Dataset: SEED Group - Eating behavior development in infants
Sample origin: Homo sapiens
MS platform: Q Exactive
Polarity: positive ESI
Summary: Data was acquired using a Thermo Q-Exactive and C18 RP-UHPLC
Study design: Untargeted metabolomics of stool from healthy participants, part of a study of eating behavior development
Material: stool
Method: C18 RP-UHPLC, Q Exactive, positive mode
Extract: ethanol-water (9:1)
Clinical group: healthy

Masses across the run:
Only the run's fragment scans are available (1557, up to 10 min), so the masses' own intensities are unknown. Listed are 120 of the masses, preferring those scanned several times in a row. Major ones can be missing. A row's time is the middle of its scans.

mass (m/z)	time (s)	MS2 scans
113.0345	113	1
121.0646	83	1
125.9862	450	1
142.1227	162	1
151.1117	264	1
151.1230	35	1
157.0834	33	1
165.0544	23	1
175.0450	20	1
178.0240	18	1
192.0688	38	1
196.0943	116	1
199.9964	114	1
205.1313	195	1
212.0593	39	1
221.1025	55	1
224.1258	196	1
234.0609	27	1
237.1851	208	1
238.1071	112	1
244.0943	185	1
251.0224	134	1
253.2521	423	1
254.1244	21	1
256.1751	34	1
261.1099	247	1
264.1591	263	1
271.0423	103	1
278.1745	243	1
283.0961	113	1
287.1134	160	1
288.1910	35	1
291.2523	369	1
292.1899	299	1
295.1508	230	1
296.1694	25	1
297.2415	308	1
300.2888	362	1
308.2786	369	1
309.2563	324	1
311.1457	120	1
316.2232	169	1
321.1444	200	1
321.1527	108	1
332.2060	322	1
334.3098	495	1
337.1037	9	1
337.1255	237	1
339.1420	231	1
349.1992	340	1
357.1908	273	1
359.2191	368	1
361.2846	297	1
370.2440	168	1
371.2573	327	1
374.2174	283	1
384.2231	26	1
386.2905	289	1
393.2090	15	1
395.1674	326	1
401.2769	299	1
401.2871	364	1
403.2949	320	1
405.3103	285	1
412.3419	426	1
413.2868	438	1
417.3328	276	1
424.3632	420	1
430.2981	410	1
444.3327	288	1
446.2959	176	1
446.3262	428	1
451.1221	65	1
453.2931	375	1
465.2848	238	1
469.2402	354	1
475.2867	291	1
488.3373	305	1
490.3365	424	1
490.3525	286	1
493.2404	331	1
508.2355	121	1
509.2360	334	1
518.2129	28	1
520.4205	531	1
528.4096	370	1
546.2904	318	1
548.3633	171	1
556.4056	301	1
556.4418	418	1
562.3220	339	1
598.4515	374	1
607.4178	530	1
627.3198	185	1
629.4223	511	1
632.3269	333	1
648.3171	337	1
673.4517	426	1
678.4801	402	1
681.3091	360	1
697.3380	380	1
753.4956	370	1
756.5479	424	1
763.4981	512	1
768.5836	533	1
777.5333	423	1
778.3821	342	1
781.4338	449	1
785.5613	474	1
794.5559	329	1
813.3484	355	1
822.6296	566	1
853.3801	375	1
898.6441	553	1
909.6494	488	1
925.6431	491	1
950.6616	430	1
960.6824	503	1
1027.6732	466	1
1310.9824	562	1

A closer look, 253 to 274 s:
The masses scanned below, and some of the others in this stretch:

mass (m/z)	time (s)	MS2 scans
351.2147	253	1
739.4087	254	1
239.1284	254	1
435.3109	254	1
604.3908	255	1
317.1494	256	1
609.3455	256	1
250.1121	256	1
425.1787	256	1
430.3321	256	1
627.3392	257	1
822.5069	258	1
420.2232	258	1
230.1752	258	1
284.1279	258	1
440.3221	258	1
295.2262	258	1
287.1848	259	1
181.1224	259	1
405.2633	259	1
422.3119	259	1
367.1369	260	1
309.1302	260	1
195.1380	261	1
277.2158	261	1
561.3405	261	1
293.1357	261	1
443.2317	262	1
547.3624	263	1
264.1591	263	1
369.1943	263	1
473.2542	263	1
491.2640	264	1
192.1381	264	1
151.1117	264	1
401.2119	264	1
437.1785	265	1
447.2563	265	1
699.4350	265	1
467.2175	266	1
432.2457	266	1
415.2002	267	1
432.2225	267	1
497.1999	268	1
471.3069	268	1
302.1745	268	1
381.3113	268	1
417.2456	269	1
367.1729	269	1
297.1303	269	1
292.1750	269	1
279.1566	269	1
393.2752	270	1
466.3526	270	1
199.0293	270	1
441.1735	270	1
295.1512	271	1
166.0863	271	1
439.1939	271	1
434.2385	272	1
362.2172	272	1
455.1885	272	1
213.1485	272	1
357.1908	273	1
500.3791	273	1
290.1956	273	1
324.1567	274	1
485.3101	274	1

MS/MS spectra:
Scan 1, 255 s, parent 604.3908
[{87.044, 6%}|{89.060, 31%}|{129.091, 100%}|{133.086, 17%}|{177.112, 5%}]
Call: Ion C27H58NO13+, likely [M+NH4]+ of C27H54O13; structure open.
Candidates for C27H54O13 [M+NH4]+, with the chance of each:
- CCC(C)C(=O)OCCOCCOCCOCCOCCOCCOCCOCCOCCOCCOCCO 0.23
- CC(C)CC(=O)OCCOCCOCCOCCOCCOCCOCCOCCOCCOCCOCCO (in silico) 0.06
- CCCCC(=O)OCCOCCOCCOCCOCCOCCOCCOCCOCCOCCOCCO (in silico) 0.05
- not listed 0.66
Annotated peaks:
- 87.044 = C4H7O2+
- 89.060 = C4H9O2+
- 129.091 = C7H13O2+
- 177.112 = C8H17O4+

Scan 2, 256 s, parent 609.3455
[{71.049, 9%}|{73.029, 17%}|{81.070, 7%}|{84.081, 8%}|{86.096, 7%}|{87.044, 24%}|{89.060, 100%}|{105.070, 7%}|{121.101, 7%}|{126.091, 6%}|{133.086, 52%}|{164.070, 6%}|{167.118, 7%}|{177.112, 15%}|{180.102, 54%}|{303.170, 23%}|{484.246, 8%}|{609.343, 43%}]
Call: Elutes with scan 1, and the two masses fit one molecule, C27H54O13, as [M+NH4]+ there and [M+Na]+ here. The ion is then C27H54NaO13+.
Annotated peaks:
- 71.049 = C4H7O+
- 73.029 = C3H5O2+
- 81.070 = C6H9+
- 87.044 = C4H7O2+
- 89.060 = C4H9O2+
- 105.070 = C8H9+
- 121.101 = C9H13+
- 177.112 = C8H17O4+
- 609.343 = C27H54NaO13+ precursor

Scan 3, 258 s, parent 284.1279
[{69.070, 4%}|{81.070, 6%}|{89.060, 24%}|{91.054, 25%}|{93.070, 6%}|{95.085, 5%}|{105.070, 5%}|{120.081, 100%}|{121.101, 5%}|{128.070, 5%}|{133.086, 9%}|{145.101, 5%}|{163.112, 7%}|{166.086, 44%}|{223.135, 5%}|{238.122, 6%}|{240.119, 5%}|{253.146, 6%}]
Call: C17H17NO3, [M+H]+: c1cccc(CC(NC(=O)Cc2ccccc2)C(=O)O)c1 or an isomer (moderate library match). Belongs to Organic acids and derivatives > Carboxylic acids and derivatives.
Annotated peaks:
- 91.054 = C7H7+ loss of C10H11NO3
- 93.070 = C7H9+ loss of C10H9NO3
- 120.081 = C8H10N+ loss of C9H8O3
- 166.086 = C9H12NO2+ loss of C8H6O
- 238.122 = C16H16NO+ loss of CH2O2

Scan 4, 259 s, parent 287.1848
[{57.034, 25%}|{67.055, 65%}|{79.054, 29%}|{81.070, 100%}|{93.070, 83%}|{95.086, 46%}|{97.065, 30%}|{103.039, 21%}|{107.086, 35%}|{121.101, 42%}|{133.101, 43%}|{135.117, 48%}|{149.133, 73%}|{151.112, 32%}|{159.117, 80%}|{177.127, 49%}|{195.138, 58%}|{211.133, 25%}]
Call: The ion is C15H27O5+.
Annotated peaks:
- 57.034 = C3H5O+
- 67.055 = C5H7+
- 79.054 = C6H7+
- 81.070 = C6H9+
- 93.070 = C7H9+ loss of C8H18O5
- 95.086 = C7H11+ loss of C8H16O5
- 97.065 = C6H9O+ loss of C9H18O4
- 103.039 = C4H7O3+ loss of C11H20O2
- 107.086 = C8H11+ loss of C7H16O5
- 121.101 = C9H13+ loss of C6H14O5
- 135.117 = C10H15+ loss of C5H12O5
- 149.133 = C11H17+ loss of C4H10O5
- 151.112 = C10H15O+ loss of C5H12O4
- 159.117 = C12H15+
- 177.127 = C12H17O+
- 195.138 = C12H19O2+ loss of C3H8O3
- 211.133 = C12H19O3+ loss of C3H8O2

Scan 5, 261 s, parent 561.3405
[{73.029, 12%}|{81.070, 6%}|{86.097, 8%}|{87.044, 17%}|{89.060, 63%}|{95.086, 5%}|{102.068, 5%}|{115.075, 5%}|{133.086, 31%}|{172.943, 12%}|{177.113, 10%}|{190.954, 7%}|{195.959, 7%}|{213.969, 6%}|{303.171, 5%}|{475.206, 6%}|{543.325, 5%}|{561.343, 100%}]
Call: Small ions: 115.075 C6H11O2+, 95.086 C7H11+, 89.060 C4H9O2+, 87.044 C4H7O2+, 86.097 C5H12N+, 81.070 C6H9+, 73.029 C3H5O2+.

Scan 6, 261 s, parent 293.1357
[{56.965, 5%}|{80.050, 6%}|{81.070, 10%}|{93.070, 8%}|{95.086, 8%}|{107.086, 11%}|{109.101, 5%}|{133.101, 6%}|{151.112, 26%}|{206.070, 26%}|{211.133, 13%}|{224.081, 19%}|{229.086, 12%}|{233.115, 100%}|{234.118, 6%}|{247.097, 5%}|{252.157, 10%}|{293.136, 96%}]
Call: Ion formula probably C14H22NaO5+.
Annotated peaks:
- 81.070 = C6H9+
- 93.070 = C7H9+
- 95.086 = C7H11+ loss of C7H11NaO5
- 107.086 = C8H11+ loss of C6H11NaO5
- 109.101 = C8H13+ loss of C6H9NaO5
- 151.112 = C10H15O+ loss of C4H7NaO4
- 211.133 = C12H19O3+ loss of C2H3NaO2
- 233.115 = C12H18NaO3+ loss of C2H4O2
- 293.136 = C14H22NaO5+ precursor

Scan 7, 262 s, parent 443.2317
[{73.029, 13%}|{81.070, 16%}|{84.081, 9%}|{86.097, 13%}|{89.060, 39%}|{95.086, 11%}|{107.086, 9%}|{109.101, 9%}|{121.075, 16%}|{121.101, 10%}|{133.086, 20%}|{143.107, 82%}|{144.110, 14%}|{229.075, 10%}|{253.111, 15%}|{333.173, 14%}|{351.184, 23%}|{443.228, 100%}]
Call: Candidate ion formulas, none certain: C20H35N4O5S+, score 0.17. Small ions: 143.107 C8H15O2+, 121.101 C9H13+, 121.075 C7H9N2+, 109.101 C8H13+, 107.086 C8H11+, 95.086 C7H11+, 89.060 C4H9O2+, 86.097 C5H12N+, 84.081 C5H10N+, 81.070 C6H9+, 73.029 C3H5O2+.

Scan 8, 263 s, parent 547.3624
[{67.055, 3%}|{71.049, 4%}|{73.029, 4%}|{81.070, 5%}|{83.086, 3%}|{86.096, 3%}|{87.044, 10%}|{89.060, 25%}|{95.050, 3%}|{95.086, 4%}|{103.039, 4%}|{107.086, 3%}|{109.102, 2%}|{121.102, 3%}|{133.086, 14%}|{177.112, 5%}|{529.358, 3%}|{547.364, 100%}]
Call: Small ions: 121.102 C9H13+, 109.102 C8H13+, 107.086 C8H11+, 103.039 C4H7O3+, 95.086 C7H11+, 95.050 C6H7O+, 89.060 C4H9O2+, 87.044 C4H7O2+, 86.096 C5H12N+, 83.086 C6H11+, 81.070 C6H9+, 73.029 C3H5O2+, 71.049 C4H7O+, 67.055 C5H7+.

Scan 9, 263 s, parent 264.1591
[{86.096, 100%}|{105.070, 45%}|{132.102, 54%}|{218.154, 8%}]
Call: Ion C15H22NO3+, likely [M+H]+ of C15H21NO3; structure open.
Annotated peaks:
- 86.096 = C5H12N+ loss of C10H10O3
- 105.070 = C8H9+ loss of C7H13NO3
- 132.102 = C6H14NO2+ loss of C9H8O
- 218.154 = C14H20NO+ loss of CH2O2

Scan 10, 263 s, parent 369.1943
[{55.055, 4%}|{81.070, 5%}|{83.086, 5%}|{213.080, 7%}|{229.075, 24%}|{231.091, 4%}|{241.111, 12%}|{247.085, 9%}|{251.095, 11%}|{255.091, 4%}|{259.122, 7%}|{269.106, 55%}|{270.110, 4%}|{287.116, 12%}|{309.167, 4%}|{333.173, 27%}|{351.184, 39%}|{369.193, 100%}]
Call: Candidate ion formulas, none certain: C16H35O5P2+, score 0.19; C17H29N4O3S+, score 0.16. Neutral losses: H2O to 351.184, 2 H2O to 333.173. Small ions: 83.086 C6H11+, 81.070 C6H9+.

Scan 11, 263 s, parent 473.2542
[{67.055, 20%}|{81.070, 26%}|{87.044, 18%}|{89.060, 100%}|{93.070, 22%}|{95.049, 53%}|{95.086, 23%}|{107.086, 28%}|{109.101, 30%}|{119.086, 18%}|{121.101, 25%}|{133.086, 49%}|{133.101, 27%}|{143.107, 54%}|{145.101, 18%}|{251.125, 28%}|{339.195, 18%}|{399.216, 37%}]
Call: Small ions: 145.101 C11H13+, 143.107 C8H15O2+, 121.101 C9H13+, 119.086 C9H11+, 109.101 C8H13+, 107.086 C8H11+, 95.086 C7H11+, 95.049 C6H7O+, 93.070 C7H9+, 89.060 C4H9O2+, 87.044 C4H7O2+, 81.070 C6H9+, 67.055 C5H7+.

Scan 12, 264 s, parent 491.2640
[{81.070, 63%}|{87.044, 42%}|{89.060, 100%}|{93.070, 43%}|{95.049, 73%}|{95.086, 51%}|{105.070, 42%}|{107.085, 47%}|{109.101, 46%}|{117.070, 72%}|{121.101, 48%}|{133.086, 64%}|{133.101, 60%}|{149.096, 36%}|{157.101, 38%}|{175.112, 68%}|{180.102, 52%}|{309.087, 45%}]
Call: Small ions: 157.101 C12H13+, 149.096 C10H13O+, 121.101 C9H13+, 117.070 C9H9+, 109.101 C8H13+, 107.085 C8H11+, 105.070 C8H9+, 95.086 C7H11+, 95.049 C6H7O+, 93.070 C7H9+, 89.060 C4H9O2+, 87.044 C4H7O2+, 81.070 C6H9+.

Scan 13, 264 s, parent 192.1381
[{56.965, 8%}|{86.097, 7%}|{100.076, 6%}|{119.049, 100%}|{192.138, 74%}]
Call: [M+H]+ of DEET (C12H17NO); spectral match. CCN(CC)C(=O)c1cccc(C)c1. Compound class: Benzenoids > Benzene and substituted derivatives.
Annotated peaks:
- 100.076 = C5H10NO+ from *C(=O)N(CC)CC
- 119.049 = C8H7O+ from *C(=O)c1cccc(C)c1
- 192.138 = C12H18NO+ precursor

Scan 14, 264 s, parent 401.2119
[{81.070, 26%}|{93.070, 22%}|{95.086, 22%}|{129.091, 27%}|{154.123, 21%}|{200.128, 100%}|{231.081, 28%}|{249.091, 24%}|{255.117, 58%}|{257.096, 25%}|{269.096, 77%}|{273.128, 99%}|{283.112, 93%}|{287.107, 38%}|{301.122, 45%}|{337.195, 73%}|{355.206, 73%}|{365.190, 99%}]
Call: Candidate ion formulas, none certain: C19H33N2O5S+, score 0.16. Neutral losses: 2 H2O to 365.190, CH2O2 to 355.206, CH2O2 + H2O to 337.195. Small ions: 154.123 C9H16NO+, 129.091 C7H13O2+, 95.086 C7H11+, 93.070 C7H9+, 81.070 C6H9+.

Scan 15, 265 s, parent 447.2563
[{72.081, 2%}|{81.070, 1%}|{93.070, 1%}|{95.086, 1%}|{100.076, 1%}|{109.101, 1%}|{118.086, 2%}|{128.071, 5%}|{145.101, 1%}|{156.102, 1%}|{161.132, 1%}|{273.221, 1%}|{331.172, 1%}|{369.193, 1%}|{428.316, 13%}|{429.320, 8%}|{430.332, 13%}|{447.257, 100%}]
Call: The ion is C20H40NaO9+. This ion alone may not settle the call.

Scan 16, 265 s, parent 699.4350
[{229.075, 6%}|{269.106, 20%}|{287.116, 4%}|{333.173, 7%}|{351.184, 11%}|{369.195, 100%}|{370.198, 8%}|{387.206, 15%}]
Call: Candidate ion formulas, none certain: C34H69O10P2+, score 0.19.

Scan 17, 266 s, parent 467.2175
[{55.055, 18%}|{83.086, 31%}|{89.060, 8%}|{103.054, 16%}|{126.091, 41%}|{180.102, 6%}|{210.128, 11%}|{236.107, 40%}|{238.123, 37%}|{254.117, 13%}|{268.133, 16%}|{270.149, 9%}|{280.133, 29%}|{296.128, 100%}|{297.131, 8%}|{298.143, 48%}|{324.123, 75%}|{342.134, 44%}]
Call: The ion is C26H31N2O6+.
Annotated peaks:
- 55.055 = C4H7+
- 83.086 = C6H11+
- 103.054 = C8H7+
- 126.091 = C7H12NO+
- 180.102 = C10H14NO2+
- 210.128 = C15H16N+
- 236.107 = C16H14NO+
- 238.123 = C16H16NO+
- 254.117 = C16H16NO2+
- 268.133 = C17H18NO2+ loss of C9H13NO4
- 270.149 = C17H20NO2+ loss of C9H11NO4
- 280.133 = C18H18NO2+ loss of C8H13NO4
- 296.128 = C18H18NO3+ loss of C8H13NO3
- 298.143 = C18H20NO3+ loss of C8H11NO3
- 324.123 = C19H18NO4+ loss of C7H13NO2
- 342.134 = C19H20NO5+ loss of C7H11NO

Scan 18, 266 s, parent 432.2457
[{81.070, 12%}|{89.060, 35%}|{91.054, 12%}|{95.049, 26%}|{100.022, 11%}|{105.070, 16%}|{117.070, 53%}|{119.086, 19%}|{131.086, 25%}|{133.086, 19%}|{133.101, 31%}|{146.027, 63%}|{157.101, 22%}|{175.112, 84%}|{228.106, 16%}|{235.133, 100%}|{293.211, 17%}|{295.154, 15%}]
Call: Small ions: 157.101 C12H13+, 131.086 C10H11+, 119.086 C9H11+, 117.070 C9H9+, 105.070 C8H9+, 95.049 C6H7O+, 91.054 C7H7+, 89.060 C4H9O2+, 81.070 C6H9+.

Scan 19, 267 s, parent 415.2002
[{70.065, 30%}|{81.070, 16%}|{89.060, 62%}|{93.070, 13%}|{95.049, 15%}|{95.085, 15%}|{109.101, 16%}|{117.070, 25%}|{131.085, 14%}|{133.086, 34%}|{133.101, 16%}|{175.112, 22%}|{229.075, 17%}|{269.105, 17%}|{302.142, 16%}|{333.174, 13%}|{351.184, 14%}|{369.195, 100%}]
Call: Candidate ion formulas, none certain: C18H31N4O5S+, score 0.18. Neutral losses: CH2O2 to 369.195, CH2O2 + H2O to 351.184. Small ions: 131.085 C10H11+, 117.070 C9H9+, 109.101 C8H13+, 95.085 C7H11+, 95.049 C6H7O+, 93.070 C7H9+, 89.060 C4H9O2+, 81.070 C6H9+, 70.065 C4H8N+.

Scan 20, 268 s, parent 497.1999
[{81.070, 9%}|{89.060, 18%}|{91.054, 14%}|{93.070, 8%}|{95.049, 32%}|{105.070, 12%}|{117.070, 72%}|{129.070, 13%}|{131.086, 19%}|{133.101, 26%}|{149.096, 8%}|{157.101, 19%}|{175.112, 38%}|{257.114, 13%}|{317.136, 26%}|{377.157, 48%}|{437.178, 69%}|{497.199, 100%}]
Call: Ion C22H34NaO11+, likely [M+Na]+ of C22H34O11; structure open.
Annotated peaks:
- 81.070 = C6H9+
- 89.060 = C4H9O2+
- 91.054 = C7H7+
- 93.070 = C7H9+
- 95.049 = C6H7O+
- 105.070 = C8H9+
- 117.070 = C9H9+
- 129.070 = C10H9+
- 131.086 = C10H11+
- 149.096 = C10H13O+
- 157.101 = C12H13+
- 175.112 = C12H15O+
- 257.114 = C14H18NaO3+
- 317.136 = C16H22NaO5+ loss of C6H12O6
- 377.157 = C18H26NaO7+ loss of C4H8O4
- 437.178 = C20H30NaO9+ loss of C2H4O2
- 497.199 = C22H34NaO11+ precursor

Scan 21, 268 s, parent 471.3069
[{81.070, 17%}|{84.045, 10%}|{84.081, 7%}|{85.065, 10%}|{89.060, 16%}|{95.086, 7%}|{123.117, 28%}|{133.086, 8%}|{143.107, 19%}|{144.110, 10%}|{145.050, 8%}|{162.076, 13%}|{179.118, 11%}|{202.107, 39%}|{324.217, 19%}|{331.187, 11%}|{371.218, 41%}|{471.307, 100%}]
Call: Candidate ion formulas, none certain: C24H43N2O7+, score 0.15. Small ions: 143.107 C8H15O2+, 123.117 C9H15+, 95.086 C7H11+, 89.060 C4H9O2+, 85.065 C5H9O+, 84.081 C5H10N+, 84.045 C4H6NO+, 81.070 C6H9+.

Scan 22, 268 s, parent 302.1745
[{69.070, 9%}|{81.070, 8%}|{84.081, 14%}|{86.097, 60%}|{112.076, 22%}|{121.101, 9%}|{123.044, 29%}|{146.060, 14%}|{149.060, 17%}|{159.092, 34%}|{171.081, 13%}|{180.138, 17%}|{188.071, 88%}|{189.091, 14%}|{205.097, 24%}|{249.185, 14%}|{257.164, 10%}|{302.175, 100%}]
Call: Ion C18H24NO3+, likely [M+H]+ of C18H23NO3; structure open.
Candidates for C18H23NO3 [M+H]+, with the chance of each:
- O=C(C=CC=CCCc1ccc(O)c(O)c1)N1CCCCC1 (in silico) 0.20
- not listed 0.80
Annotated peaks:
- 69.070 = C5H9+
- 81.070 = C6H9+
- 84.081 = C5H10N+
- 86.097 = C5H12N+
- 112.076 = C6H10NO+ loss of C12H14O2
- 121.101 = C9H13+ loss of C9H11NO3
- 123.044 = C7H7O2+ loss of C11H17NO
- 146.060 = C9H8NO+ loss of C9H16O2
- 149.060 = C9H9O2+ loss of C9H15NO
- 171.081 = C12H11O+ loss of C6H13NO2
- 180.138 = C11H18NO+ loss of C7H6O2
- 188.071 = C11H10NO2+ loss of C7H14O
- 189.091 = C12H13O2+ loss of C6H11NO
- 302.175 = C18H24NO3+ precursor

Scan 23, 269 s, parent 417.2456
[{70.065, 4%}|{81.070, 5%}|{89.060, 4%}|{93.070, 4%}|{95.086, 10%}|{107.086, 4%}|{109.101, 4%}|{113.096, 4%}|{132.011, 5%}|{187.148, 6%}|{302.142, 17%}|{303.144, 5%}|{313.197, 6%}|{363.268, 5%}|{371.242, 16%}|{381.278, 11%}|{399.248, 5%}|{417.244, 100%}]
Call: Neutral losses: CH2O2 to 371.242. Small ions: 113.096 C7H13O+, 109.101 C8H13+, 107.086 C8H11+, 95.086 C7H11+, 93.070 C7H9+, 89.060 C4H9O2+, 81.070 C6H9+, 70.065 C4H8N+.

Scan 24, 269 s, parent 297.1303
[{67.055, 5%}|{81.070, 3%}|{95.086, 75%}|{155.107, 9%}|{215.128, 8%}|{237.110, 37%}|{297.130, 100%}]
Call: Ion C13H22NaO6+, likely [M+Na]+ of C13H22O6; structure open.
Candidates for C13H22O6 [M+Na]+, with the chance of each:
- (3,5-diacetyloxy-2,4-dimethylpentyl) acetate, CC(=O)OCC(C)C(OC(C)=O)C(C)COC(C)=O 0.05
- 2,2-bis(acetyloxymethyl)pentyl acetate, CCCC(COC(C)=O)(COC(C)=O)COC(C)=O 0.05
- 4,7-diacetyloxyheptyl acetate, CC(=O)OCCCC(CCCOC(C)=O)OC(C)=O 0.04
- not listed 0.86
Annotated peaks:
- 67.055 = C5H7+
- 81.070 = C6H9+
- 95.086 = C7H11+
- 155.107 = C9H15O2+ loss of C4H7NaO4
- 215.128 = C11H19O4+ loss of C2H3NaO2
- 237.110 = C11H18NaO4+ loss of C2H4O2
- 297.130 = C13H22NaO6+ precursor

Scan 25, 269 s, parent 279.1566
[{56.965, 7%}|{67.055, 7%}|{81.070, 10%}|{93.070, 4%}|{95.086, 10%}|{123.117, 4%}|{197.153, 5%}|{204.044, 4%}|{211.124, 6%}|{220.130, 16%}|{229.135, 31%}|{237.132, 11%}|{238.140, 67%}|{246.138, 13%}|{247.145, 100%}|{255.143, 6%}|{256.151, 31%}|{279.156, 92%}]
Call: Ion formula probably C14H24NaO4+. This ion alone may not settle the call. Some main peaks are unassigned, so the spectrum may be mixed.

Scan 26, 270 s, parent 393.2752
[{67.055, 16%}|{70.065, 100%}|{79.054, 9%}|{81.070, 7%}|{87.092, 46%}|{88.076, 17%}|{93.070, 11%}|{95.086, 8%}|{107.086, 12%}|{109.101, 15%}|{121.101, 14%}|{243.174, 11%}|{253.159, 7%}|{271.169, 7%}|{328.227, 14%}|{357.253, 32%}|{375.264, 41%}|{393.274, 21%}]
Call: Ion C22H37N2O4+, likely [M+H]+ of C22H36N2O4; structure open.
Annotated peaks:
- 67.055 = C5H7+
- 70.065 = C4H8N+
- 79.054 = C6H7+
- 81.070 = C6H9+
- 87.092 = C4H11N2+
- 88.076 = C4H10NO+
- 93.070 = C7H9+
- 95.086 = C7H11+
- 107.086 = C8H11+
- 109.101 = C8H13+
- 121.101 = C9H13+
- 243.174 = C17H23O+ loss of C5H14N2O3
- 328.227 = C21H30NO2+
- 357.253 = C22H33N2O2+ loss of 2 H2O
- 375.264 = C22H35N2O3+ loss of H2O
- 393.274 = C22H37N2O4+ precursor

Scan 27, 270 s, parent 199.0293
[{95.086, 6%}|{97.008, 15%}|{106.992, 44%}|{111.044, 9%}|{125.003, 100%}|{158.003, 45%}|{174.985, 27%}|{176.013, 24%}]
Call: No confident match or formula.

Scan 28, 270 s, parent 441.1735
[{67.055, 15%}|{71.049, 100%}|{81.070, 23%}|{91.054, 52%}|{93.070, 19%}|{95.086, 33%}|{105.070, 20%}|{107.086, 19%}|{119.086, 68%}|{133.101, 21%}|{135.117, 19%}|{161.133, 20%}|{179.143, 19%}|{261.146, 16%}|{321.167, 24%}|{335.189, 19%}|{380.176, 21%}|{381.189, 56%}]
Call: Candidate ion formulas, none certain: C19H30NaO10+, score 0.11. Small ions: 161.133 C12H17+, 135.117 C10H15+, 119.086 C9H11+, 107.086 C8H11+, 105.070 C8H9+, 95.086 C7H11+, 93.070 C7H9+, 91.054 C7H7+, 81.070 C6H9+, 71.049 C4H7O+, 67.055 C5H7+.

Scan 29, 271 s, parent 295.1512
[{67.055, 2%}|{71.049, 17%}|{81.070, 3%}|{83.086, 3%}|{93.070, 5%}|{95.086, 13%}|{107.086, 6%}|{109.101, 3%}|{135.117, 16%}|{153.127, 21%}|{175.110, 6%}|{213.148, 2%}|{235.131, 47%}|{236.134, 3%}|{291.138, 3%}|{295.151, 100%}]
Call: Ion C14H24NaO5+, likely [M+Na]+ of C14H24O5; structure open. A better scan would help confirm this.
Annotated peaks:
- 67.055 = C5H7+
- 71.049 = C4H7O+
- 81.070 = C6H9+
- 83.086 = C6H11+
- 93.070 = C7H9+
- 95.086 = C7H11+
- 107.086 = C8H11+ loss of C6H13NaO5
- 109.101 = C8H13+ loss of C6H11NaO5
- 135.117 = C10H15+ loss of C4H9NaO5
- 153.127 = C10H17O+ loss of C4H7NaO4
- 175.110 = C10H16NaO+ loss of C4H8O4
- 213.148 = C12H21O3+ loss of C2H3NaO2
- 235.131 = C12H20NaO3+ loss of C2H4O2
- 295.151 = C14H24NaO5+ precursor

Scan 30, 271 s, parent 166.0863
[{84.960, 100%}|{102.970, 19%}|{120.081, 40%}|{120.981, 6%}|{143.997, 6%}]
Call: The ion is C9H12NO2+. Some main peaks are unassigned, so the spectrum may be mixed.

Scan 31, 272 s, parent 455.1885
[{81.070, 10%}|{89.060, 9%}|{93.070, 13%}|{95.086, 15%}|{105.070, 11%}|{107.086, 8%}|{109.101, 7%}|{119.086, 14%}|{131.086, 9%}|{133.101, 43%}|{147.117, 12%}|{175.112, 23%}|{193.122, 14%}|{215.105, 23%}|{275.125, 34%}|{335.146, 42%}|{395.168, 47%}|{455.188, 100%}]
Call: Ion C20H32NaO10+, likely [M+Na]+ of C20H32O10; structure open.
Candidates for C20H32O10 [M+Na]+, with the chance of each:
- 5,6,7,8-tetraacetyloxydodecanoic acid, CCCCC(OC(C)=O)C(OC(C)=O)C(OC(C)=O)C(CCCC(=O)O)OC(C)=O 0.20
- not listed 0.80
Annotated peaks:
- 81.070 = C6H9+
- 89.060 = C4H9O2+
- 93.070 = C7H9+
- 95.086 = C7H11+
- 105.070 = C8H9+
- 107.086 = C8H11+
- 109.101 = C8H13+
- 119.086 = C9H11+
- 131.086 = C10H11+
- 147.117 = C11H15+
- 175.112 = C12H15O+
- 193.122 = C12H17O2+
- 215.105 = C12H16NaO2+
- 275.125 = C14H20NaO4+ loss of C6H12O6
- 335.146 = C16H24NaO6+ loss of C4H8O4
- 395.168 = C18H28NaO8+ loss of C2H4O2
- 455.188 = C20H32NaO10+ precursor

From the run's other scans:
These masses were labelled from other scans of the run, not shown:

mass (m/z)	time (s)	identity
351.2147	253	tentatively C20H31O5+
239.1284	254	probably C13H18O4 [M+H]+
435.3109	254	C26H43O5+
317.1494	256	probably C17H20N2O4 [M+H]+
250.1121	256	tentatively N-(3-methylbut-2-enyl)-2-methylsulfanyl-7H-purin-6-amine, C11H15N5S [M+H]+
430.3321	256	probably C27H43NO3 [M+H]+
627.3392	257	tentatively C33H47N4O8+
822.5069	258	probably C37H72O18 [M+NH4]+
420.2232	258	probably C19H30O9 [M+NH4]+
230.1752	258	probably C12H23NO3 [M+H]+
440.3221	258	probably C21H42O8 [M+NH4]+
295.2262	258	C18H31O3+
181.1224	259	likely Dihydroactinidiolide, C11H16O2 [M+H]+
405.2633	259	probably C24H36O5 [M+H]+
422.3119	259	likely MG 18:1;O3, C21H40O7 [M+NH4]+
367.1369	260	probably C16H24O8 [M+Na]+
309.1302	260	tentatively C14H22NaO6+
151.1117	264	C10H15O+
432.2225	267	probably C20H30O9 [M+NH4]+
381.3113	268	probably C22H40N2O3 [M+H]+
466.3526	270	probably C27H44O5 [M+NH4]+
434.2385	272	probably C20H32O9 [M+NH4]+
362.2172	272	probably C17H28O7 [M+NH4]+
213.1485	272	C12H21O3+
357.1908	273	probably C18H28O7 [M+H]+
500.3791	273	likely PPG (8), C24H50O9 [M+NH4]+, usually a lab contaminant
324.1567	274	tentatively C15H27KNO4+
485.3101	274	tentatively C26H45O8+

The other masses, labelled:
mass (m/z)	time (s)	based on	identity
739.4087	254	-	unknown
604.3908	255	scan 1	probably C27H54O13 [M+NH4]+
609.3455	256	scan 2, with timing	probably [M+Na]+ of the molecule that gives 604.3908 (C27H54O13)
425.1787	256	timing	probably [M+Na]+ of the molecule that gives 420.2232 (C19H30O9)
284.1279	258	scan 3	tentatively O=C(Cc1ccccc1)NC(Cc1ccccc1)C(=O)O or an isomer, C17H17NO3 [M+H]+
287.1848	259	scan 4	C15H27O5+
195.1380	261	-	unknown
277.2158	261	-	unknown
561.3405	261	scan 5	unknown
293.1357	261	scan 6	tentatively C14H22NaO5+
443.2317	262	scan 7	unknown
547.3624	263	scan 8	unknown
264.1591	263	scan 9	probably C15H21NO3 [M+H]+
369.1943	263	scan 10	unknown
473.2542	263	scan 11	unknown
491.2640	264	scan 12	unknown
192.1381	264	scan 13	putatively DEET, C12H17NO [M+H]+
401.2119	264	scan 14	unknown
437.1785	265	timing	probably [M+Na]+ of the molecule that gives 432.2225 (C20H30O9)
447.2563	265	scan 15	probably C20H40NaO9+
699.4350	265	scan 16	unknown
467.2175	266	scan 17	C26H31N2O6+
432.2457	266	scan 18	unknown
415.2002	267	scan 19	unknown
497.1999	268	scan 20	probably C22H34O11 [M+Na]+
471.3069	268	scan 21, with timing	probably [M+Na]+ of the molecule that gives 466.3526 (C27H44O5)
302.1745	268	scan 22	probably C18H23NO3 [M+H]+
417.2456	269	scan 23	unknown
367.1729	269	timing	probably [M+Na]+ of the molecule that gives 362.2172 (C17H28O7)
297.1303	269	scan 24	probably C13H22O6 [M+Na]+
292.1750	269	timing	probably [M+NH4]+ of the molecule that gives 297.1303 (C13H22O6)
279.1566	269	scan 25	tentatively C14H24NaO4+ (the spectrum may be mixed)
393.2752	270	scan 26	probably C22H36N2O4 [M+H]+
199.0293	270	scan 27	unknown
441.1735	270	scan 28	unknown
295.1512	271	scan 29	probably C14H24O5 [M+Na]+
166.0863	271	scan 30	probably C9H12NO2+ (the spectrum may be mixed)
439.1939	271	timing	probably [M+Na]+ of the molecule that gives 434.2385 (C20H32O9)
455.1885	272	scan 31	probably C20H32O10 [M+Na]+
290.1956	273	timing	probably [M+NH4]+ of the molecule that gives 295.1512 (C14H24O5)

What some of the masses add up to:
- At 255 s, 2 masses probably come from one molecule, C27H54O13: 604.3908 [M+NH4]+ and 609.3455 [M+Na]+.
- At 258 s, 2 masses probably come from one molecule, C19H30O9: 420.2232 [M+NH4]+ and 425.1787 [M+Na]+.
- At 267 s, 2 masses probably come from one molecule, C20H30O9: 432.2225 [M+NH4]+ and 437.1785 [M+Na]+.
- At 269 s, 2 masses probably come from one molecule, C13H22O6: 297.1303 [M+Na]+ and 292.1750 [M+NH4]+.
- At 270 s, 2 masses probably come from one molecule, C27H44O5: 466.3526 [M+NH4]+ and 471.3069 [M+Na]+.
- At 271 s, 2 masses probably come from one molecule, C14H24O5: 295.1512 [M+Na]+ and 290.1956 [M+NH4]+.
- At 272 s, 2 masses probably come from one molecule, C20H32O9: 434.2385 [M+NH4]+ and 439.1939 [M+Na]+.
- At 272 s, 2 masses probably come from one molecule, C17H28O7: 362.2172 [M+NH4]+ and 367.1729 [M+Na]+.